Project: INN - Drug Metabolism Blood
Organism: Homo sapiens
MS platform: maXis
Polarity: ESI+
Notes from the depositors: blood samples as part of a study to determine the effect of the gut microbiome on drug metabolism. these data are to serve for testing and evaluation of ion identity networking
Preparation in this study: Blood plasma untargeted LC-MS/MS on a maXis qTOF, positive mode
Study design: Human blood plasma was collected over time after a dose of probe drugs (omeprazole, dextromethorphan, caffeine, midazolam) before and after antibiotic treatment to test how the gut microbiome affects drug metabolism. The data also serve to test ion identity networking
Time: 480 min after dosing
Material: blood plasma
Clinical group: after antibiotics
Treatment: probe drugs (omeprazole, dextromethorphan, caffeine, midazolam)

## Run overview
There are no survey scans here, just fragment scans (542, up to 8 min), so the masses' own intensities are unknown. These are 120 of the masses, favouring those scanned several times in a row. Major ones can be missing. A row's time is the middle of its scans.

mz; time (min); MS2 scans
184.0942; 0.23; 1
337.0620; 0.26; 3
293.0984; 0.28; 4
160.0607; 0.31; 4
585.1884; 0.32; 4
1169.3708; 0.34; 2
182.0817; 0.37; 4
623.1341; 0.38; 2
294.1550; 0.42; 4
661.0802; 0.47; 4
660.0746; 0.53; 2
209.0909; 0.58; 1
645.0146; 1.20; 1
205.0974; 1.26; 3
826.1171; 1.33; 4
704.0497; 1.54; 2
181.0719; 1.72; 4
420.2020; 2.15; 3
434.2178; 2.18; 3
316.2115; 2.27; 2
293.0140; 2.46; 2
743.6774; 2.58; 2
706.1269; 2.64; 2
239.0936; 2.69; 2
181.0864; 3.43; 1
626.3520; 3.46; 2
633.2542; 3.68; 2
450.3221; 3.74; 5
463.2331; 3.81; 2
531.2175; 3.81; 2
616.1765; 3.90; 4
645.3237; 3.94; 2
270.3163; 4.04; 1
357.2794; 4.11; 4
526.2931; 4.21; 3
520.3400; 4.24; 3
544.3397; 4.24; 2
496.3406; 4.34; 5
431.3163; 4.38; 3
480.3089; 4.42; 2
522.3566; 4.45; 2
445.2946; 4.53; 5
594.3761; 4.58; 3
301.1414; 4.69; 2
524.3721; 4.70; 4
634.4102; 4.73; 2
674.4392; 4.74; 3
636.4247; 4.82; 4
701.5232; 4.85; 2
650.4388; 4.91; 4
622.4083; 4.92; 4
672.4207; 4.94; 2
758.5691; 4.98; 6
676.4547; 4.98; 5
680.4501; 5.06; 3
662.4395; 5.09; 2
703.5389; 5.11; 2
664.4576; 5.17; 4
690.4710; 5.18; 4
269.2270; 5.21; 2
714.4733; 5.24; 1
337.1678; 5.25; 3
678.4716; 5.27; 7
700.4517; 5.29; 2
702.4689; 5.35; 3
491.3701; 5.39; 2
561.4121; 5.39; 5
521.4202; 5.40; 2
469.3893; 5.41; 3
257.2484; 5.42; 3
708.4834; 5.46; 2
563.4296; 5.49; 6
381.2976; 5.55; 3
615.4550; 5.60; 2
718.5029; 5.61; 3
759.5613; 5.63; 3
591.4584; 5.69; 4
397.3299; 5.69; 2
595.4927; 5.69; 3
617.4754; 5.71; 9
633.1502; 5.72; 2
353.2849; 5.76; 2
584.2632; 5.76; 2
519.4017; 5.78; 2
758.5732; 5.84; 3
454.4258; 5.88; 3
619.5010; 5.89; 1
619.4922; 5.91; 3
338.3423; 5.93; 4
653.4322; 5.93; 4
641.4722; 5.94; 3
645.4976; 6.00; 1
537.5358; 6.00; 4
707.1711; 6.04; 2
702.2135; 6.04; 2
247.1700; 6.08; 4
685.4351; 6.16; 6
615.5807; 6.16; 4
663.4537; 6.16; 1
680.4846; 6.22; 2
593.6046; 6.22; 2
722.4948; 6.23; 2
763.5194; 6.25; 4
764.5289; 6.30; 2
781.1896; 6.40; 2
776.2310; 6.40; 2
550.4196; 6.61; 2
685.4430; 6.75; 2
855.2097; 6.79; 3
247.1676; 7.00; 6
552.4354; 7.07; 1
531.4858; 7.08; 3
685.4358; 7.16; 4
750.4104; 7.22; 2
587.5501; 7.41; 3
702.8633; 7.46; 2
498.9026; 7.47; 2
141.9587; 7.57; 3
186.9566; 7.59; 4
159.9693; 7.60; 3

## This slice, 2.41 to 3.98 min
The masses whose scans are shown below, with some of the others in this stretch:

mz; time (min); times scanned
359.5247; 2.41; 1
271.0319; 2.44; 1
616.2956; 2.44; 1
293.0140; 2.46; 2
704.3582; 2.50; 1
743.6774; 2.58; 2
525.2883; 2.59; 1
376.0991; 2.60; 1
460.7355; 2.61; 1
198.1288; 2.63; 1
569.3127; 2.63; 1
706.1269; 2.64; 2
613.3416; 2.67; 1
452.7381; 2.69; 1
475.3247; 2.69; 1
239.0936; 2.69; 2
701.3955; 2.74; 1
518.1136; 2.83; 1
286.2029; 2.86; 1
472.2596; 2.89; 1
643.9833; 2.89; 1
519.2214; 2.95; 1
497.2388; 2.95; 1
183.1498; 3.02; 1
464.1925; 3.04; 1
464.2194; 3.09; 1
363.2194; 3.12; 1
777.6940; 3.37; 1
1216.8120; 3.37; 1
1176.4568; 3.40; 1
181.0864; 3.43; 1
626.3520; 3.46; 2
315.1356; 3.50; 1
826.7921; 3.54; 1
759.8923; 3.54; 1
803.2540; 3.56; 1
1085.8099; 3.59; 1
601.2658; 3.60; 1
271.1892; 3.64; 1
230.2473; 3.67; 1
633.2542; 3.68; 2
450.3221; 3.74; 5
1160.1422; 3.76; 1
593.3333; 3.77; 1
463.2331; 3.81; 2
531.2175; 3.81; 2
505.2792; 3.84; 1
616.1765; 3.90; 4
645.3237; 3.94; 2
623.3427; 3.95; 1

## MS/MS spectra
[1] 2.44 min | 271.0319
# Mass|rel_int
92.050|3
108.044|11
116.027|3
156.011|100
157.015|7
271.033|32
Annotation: sulfamethizole, C9H10N4O2S2, [M+H]+, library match (level 2). SMILES Cc1nnc(NS(=O)(=O)c2ccc(N)cc2)s1. Belongs to Benzene and substituted derivatives.
Annotated peaks:
92.050 C6H6N+ from *c1ccc(N)cc1
108.044 C6H6NO+
116.027 C3H6N3S+
156.011 C6H6NO2S+ from *S(=O)(=O)c1ccc(N)cc1
271.033 C9H11N4O2S2+ (precursor)

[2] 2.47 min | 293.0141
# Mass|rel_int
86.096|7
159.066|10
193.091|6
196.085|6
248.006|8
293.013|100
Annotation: Appears at about the same time as scan 1, and together they fit one molecule, C9H10N4O2S2, as [M+H]+ there and [M+Na]+ here. So this ion is probably C9H10N4NaO2S2+.

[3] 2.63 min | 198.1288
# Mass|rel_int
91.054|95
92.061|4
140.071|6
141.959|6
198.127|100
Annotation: Ion formula C14H16N+; adduct and structure open. A better scan would help confirm this. (p = 0.95).
Annotated peaks:
91.054 C7H7+
198.127 C14H16N+ (precursor)

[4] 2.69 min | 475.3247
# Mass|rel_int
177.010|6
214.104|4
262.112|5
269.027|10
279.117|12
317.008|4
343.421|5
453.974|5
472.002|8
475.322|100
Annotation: Ion formula C24H44N4NaO4+; adduct and structure open. This ion alone may not settle the call.

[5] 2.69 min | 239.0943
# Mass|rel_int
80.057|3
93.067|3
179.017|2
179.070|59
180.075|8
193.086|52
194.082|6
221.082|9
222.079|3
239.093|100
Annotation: Likely formula C12H14O5 ([M+H]+, ion C12H15O5+). (p = 0.96).
Ranked candidates for C12H14O5 [M+H]+:
3-carboxy-4-methyl-5-propylene-2-furanpropanoic acid, CC=Cc1oc(CCC(=O)O)c(C(=O)O)c1C (21%)
3,4-dimethyl-5-carboxyethyl-2-furanacrylic acid, Cc1c(C=CC(=O)O)oc(CCC(=O)O)c1C (4%)
not listed (75%)
Annotated peaks:
179.070 C10H11O3+ (C2H4O2 lost)
193.086 C11H13O3+ (CH2O2 lost)
221.082 C12H13O4+ (H2O lost)
239.093 C12H15O5+ (precursor)

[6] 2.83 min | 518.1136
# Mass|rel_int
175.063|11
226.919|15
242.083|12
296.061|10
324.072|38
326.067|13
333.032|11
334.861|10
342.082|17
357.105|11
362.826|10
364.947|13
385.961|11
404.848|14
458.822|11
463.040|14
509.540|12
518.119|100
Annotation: Likely formula C24H21ClFN3O7 ([M+H]+, ion C24H22ClFN3O7+). (p = 0.83). Likely class: Benzodiazepines. A better scan would help confirm this.
Ranked candidates for C24H21ClFN3O7 [M+H]+:
1-hydroxymidazolam beta-glucuronide, O=C(O)C1OC(OCc2ncc3n2-c2ccc(Cl)cc2C(c2ccccc2F)=NC3)C(O)C(O)C1O (34%)
O=C(O)C1OC(OCc2cnc3n2-c2ccc(Cl)cc2C(c2ccccc2F)=NC3)C(O)C(O)C1O (7%)
4-hydroxymidazolam beta-glucuronide, Cc1ncc2n1-c1ccc(Cl)cc1C(c1ccccc1F)=NC2OC1OC(C(=O)O)C(O)C(O)C1O (5%)
O=C([O-])C1OC([n+]2cc3n(c2CO)-c2ccc(Cl)cc2C(c2ccccc2F)=NC3)C(O)C(O)C1O (in silico) (4%)
not listed (50%)
Annotated peaks:
175.063 C7H12ClN2O+
342.082 C18H14ClFN3O+
518.119 C24H22ClFN3O7+ (precursor)

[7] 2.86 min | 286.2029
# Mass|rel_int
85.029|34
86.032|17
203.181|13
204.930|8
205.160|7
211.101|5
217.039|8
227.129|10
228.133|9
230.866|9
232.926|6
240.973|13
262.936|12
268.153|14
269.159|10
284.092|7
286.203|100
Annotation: Ion formula C15H28NO4+; adduct and structure open. A better scan would help confirm this.

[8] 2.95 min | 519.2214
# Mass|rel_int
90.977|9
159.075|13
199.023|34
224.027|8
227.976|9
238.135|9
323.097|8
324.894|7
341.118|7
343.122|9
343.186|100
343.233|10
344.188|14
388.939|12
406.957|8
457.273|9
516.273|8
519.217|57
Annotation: Best ion formula, uncertain: C25H36NaO10+. A better scan would help confirm this. (p = 0.71).
Annotated peaks:
341.118 C14H22NaO8+
343.186 C19H28NaO4+
519.217 C25H36NaO10+ (precursor)

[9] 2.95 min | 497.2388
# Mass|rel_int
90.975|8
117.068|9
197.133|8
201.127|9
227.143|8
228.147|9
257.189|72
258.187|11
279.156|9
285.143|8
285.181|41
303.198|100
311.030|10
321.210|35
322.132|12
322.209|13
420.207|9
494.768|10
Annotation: Best ion formula, uncertain: C25H37O10+. A better scan would help confirm this. (p = 0.79).
Annotated peaks:
197.133 C15H17+
201.127 C14H17O+
227.143 C16H19O+
257.189 C18H25O+
279.156 C16H23O4+
303.198 C19H27O3+

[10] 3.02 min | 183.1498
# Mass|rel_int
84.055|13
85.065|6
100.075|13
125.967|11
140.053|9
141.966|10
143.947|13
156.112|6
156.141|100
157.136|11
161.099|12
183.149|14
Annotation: Ion formula C10H19N2O+; adduct and structure open. A better scan would help confirm this. Much of the strong signal is not assigned to this ion.

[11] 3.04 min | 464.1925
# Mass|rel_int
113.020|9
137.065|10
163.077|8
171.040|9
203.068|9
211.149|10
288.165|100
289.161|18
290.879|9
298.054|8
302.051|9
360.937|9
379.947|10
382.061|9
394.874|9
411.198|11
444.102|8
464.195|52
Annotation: Ion formula C23H30NO9+; adduct and structure open. A better scan would help confirm this.

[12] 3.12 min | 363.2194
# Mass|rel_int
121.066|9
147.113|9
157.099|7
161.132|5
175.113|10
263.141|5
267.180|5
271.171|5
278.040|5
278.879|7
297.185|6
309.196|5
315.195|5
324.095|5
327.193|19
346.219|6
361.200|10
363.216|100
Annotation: Best ion formula, uncertain: C21H31O5+. (p = 0.68). Likely class: Steroids and steroid derivatives.
Ranked candidates for C21H30O5 [M+H]+:
18-hydroxycorticosterone, CC12CCC(=O)C=C1CCC1C2C(O)CC2(CO)C(C(=O)CO)CCC12 (25%)
Hydrocortisone, CC12CCC(=O)C=C1CCC1C2C(O)CC2(C)C1CCC2(O)C(=O)CO (13%)
17,21-dihydroxy-5beta-pregnane-3,11,20-trione, CC12CCC(=O)CC1CCC1C2C(=O)CC2(C)C1CCC2(O)C(=O)CO (6%)
not listed (56%)
Annotated peaks:
121.066 C8H9O+
161.132 C12H17+
175.113 C12H15O+
263.141 C19H19O+
271.171 C18H23O2+ (C3H8O3 lost)
297.185 C20H25O2+
315.195 C20H27O3+ (CH4O2 lost)
327.193 C21H27O3+ (2 H2O lost)
363.216 C21H31O5+ (precursor)

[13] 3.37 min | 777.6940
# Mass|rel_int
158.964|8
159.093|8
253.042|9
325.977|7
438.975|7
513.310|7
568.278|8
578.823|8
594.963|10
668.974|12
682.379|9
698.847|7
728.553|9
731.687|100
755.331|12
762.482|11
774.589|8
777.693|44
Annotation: Best ion formula, uncertain: C47H94NaO6+. A better scan would help confirm this. (p = 0.88).
Annotated peaks:
731.687 C46H92NaO4+ (CH2O2 lost)
777.693 C47H94NaO6+ (precursor)

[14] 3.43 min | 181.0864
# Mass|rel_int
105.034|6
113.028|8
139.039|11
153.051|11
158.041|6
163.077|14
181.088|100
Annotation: Likely formula C10H12O3 ([M+H]+, ion C10H13O3+). (p = 0.78).
Ranked candidates for C10H12O3 [M+H]+:
2-methyl-3,6,7,8-tetrahydro-2H-chromene-4,5-dione, CC1CC(=O)C2=C(CCCC2=O)O1 (12%)
2-[(E)-1-hydroxybut-2-enylidene]cyclohexane-1,3-dione, CC=CC(O)=C1C(=O)CCCC1=O (5%)
2,3-dihydroxy-5-propan-2-ylcyclohepta-2,4,6-trien-1-one, CC(C)c1ccc(=O)c(O)c(O)c1 (4%)
not listed (79%)
Annotated peaks:
105.034 C7H5O+ (C3H8O2 lost)
139.039 C7H7O3+ (C3H6 lost)
163.077 C10H11O2+ (H2O lost)
181.088 C10H13O3+ (precursor)

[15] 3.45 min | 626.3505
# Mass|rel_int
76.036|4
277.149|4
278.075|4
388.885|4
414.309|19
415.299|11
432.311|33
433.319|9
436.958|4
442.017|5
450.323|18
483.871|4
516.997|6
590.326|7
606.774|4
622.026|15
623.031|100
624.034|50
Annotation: Best ion formula, uncertain: C32H52NO11+. Much of the strong signal is not assigned to this ion.

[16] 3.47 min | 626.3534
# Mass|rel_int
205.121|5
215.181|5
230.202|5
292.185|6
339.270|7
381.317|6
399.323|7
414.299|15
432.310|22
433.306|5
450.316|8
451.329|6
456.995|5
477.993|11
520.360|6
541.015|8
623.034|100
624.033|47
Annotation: Best ion formula, uncertain: C32H52NO11+. A better scan would help confirm this. Much of the strong signal is not assigned to this ion.

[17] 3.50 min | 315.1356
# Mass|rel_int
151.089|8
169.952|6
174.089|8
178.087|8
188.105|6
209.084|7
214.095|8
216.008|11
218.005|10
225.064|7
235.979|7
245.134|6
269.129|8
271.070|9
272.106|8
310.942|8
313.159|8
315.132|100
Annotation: Best ion formula, uncertain: C17H19N2O4+. A better scan would help confirm this.

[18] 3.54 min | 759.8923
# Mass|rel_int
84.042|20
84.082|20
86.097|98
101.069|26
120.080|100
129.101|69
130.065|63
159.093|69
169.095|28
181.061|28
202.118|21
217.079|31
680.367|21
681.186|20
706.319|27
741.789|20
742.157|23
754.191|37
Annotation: Small ions: 101.069 C4H9N2O+, 86.097 C5H12N+, 84.082 C5H10N+. Often a marker: 86.097 (leucine or isoleucine immonium), 84.082 (lysine or pipecolate immonium); isomers are possible. No formula scored well. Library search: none.

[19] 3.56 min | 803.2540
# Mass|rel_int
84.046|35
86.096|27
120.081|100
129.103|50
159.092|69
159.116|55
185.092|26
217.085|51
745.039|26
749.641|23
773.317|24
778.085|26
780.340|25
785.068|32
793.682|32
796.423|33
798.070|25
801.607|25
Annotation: Small ions: 86.096 C5H12N+, 84.046 C4H6NO+. Often a marker: 86.096 (leucine or isoleucine immonium), 84.046 (glutamate or glutamine fragment); isomers are possible. No formula scored well. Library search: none.

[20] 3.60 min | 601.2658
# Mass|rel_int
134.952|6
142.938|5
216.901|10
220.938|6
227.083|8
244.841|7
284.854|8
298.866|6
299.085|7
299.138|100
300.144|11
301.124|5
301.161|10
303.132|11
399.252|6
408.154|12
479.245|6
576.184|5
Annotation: Best ion formula, uncertain: C33H37N4O7+. A better scan would help confirm this. (p = 0.78).
Annotated peaks:
301.124 C21H17O2+
408.154 C22H22N3O5+

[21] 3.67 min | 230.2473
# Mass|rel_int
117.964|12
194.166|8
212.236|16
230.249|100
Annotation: Best ion formula, uncertain: C14H32NO+.

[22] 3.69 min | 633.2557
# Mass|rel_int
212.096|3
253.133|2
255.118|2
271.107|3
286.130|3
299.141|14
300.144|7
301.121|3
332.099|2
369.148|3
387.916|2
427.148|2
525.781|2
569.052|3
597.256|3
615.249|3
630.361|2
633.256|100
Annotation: Best ion formula, uncertain: C33H37N4O9+. The call may need more than this one scan. (p = 0.63).
Annotated peaks:
253.133 C16H17N2O+
271.107 C15H15N2O3+
286.130 C13H20NO6+
332.099 C13H18NO9+
615.249 C33H35N4O8+ (H2O lost)
633.256 C33H37N4O9+ (precursor)

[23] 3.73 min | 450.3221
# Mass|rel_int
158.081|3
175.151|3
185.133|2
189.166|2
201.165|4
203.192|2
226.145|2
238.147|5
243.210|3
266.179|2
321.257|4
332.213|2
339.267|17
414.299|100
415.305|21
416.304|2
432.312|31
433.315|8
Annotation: Level 2: Glycoursodeoxycholic acid | C26H43NO5 | [M+H]+ | CC(CCC(=O)NCC(=O)O)C1CCC2C3C(O)CC4CC(O)CCC4(C)C3CCC12C The isomer Glycohyodeoxycholic acid (CC(CCC(=O)NCC(=O)O)C1CCC2C3CC(O)C4CC(O)CCC4(C)C3CCC12C) fits about as well.
Annotated peaks:
158.081 C7H12NO3+
185.133 C14H17+
189.166 C14H21+
201.165 C15H21+
321.257 C24H33+
339.267 C24H35O+
414.299 C26H40NO3+ (2 H2O lost)
432.312 C26H42NO4+ (H2O lost)

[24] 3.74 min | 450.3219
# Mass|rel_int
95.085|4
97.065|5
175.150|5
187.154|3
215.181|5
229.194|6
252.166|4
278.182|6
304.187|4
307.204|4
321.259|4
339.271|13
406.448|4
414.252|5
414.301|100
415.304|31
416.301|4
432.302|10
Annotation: Likely formula C26H43NO5 ([M+H]+, ion C26H44NO5+). (p = 0.97). Likely class: Steroids and steroid derivatives.
Annotated peaks:
95.085 C7H11+
97.065 C6H9O+
175.150 C13H19+
215.181 C16H23+
229.194 C17H25+
304.187 C18H26NO3+
321.259 C24H33+
339.271 C24H35O+
414.301 C26H40NO3+ (2 H2O lost)

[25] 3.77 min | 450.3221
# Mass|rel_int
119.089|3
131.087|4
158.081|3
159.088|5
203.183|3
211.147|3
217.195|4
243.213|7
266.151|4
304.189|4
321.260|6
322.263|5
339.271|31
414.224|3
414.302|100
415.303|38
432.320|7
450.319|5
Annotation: [M+H]+ of C26H43NO5: Glycoursodeoxycholic acid, CC(CCC(=O)NCC(=O)O)C1CCC2C3C(O)CC4CC(O)CCC4(C)C3CCC12C, or an isomer much like it. (p = 0.94). Likely class: Steroids and steroid derivatives.
Annotated peaks:
243.213 C18H27+
304.189 C18H26NO3+
339.271 C24H35O+
414.302 C26H40NO3+ (2 H2O lost)
450.319 C26H44NO5+ (precursor)

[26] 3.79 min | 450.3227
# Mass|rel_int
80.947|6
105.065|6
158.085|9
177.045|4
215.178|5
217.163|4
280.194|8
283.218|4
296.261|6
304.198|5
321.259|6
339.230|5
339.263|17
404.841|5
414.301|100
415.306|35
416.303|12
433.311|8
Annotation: Likely formula C26H43NO5 ([M+H]+, ion C26H44NO5+). (p = 0.91). Likely class: Steroids and steroid derivatives.
Annotated peaks:
215.178 C16H23+
296.261 C18H34NO2+
321.259 C24H33+
339.230 C23H31O2+
414.301 C26H40NO3+ (2 H2O lost)

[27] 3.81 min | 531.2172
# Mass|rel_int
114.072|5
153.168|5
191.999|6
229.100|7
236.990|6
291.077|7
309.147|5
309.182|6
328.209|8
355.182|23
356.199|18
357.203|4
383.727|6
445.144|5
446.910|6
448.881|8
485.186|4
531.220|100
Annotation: Ion formula C26H36NaO10+; adduct and structure open. A better scan would help confirm this.

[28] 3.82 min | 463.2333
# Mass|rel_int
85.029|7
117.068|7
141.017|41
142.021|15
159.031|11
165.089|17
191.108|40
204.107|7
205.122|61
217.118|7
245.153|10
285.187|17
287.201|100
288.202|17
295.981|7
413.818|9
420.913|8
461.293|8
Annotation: Ion formula C25H35O8+; adduct and structure open. (p = 0.97).
Annotated peaks:
85.029 C4H5O2+
117.068 C9H9+
141.017 C6H5O4+
165.089 C10H13O2+
191.108 C12H15O2+
205.122 C13H17O2+
245.153 C16H21O2+
285.187 C19H25O2+
287.201 C19H27O2+

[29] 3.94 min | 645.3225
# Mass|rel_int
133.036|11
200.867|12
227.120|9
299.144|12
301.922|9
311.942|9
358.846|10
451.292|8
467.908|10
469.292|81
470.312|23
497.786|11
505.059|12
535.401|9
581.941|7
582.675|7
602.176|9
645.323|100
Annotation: Best ion formula, uncertain: C33H50NaO11+. A better scan would help confirm this.

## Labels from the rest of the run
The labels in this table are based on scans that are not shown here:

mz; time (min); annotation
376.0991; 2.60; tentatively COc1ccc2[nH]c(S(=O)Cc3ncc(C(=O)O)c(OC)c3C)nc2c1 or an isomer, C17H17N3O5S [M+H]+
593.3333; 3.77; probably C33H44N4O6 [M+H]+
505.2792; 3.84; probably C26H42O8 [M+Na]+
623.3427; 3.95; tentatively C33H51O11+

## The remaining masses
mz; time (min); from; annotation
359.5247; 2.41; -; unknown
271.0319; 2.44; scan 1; putatively sulfamethizole, C9H10N4O2S2 [M+H]+, often an added standard
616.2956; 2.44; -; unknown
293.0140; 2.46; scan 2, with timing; probably [M+Na]+ of the molecule that gives 271.0319 (putatively sulfamethizole), often an added standard
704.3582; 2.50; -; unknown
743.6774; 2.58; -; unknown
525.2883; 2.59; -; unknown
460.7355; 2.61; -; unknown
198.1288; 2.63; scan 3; probably C14H16N+
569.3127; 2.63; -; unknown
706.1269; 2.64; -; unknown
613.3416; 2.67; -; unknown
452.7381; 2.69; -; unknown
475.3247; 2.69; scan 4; probably C24H44N4NaO4+
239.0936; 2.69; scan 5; probably C12H14O5 [M+H]+
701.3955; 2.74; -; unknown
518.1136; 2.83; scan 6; probably C24H21ClFN3O7 [M+H]+
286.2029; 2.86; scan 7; probably C15H28NO4+
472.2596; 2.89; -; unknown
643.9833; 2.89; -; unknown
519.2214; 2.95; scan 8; tentatively C25H36NaO10+
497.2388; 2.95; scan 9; tentatively C25H37O10+
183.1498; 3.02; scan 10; probably C10H19N2O+ (the spectrum may be mixed)
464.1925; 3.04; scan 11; probably C23H30NO9+
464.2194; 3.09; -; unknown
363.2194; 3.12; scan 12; tentatively C21H31O5+
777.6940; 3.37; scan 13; tentatively C47H94NaO6+
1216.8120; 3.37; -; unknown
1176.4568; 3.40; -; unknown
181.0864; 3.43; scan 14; probably C10H12O3 [M+H]+
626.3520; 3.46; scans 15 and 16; tentatively C32H52NO11+ (the spectrum may be mixed)
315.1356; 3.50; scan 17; tentatively C17H19N2O4+
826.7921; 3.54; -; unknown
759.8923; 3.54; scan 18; unknown
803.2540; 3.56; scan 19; unknown
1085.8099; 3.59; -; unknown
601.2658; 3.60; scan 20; tentatively C33H37N4O7+
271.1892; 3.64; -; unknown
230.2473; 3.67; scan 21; tentatively C14H32NO+
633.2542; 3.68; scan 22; tentatively C33H37N4O9+
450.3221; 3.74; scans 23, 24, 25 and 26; putatively Glycoursodeoxycholic acid or an isomer, C26H43NO5 [M+H]+
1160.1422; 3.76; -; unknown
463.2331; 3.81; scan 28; C25H35O8+
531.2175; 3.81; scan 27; probably C26H36NaO10+
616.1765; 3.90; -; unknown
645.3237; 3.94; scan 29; tentatively C33H50NaO11+

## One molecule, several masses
- At 2.44 min, 2 masses probably come from one molecule, putatively sulfamethizole (C9H10N4O2S2), often an added standard: 271.0319 [M+H]+ and 293.0140 [M+Na]+.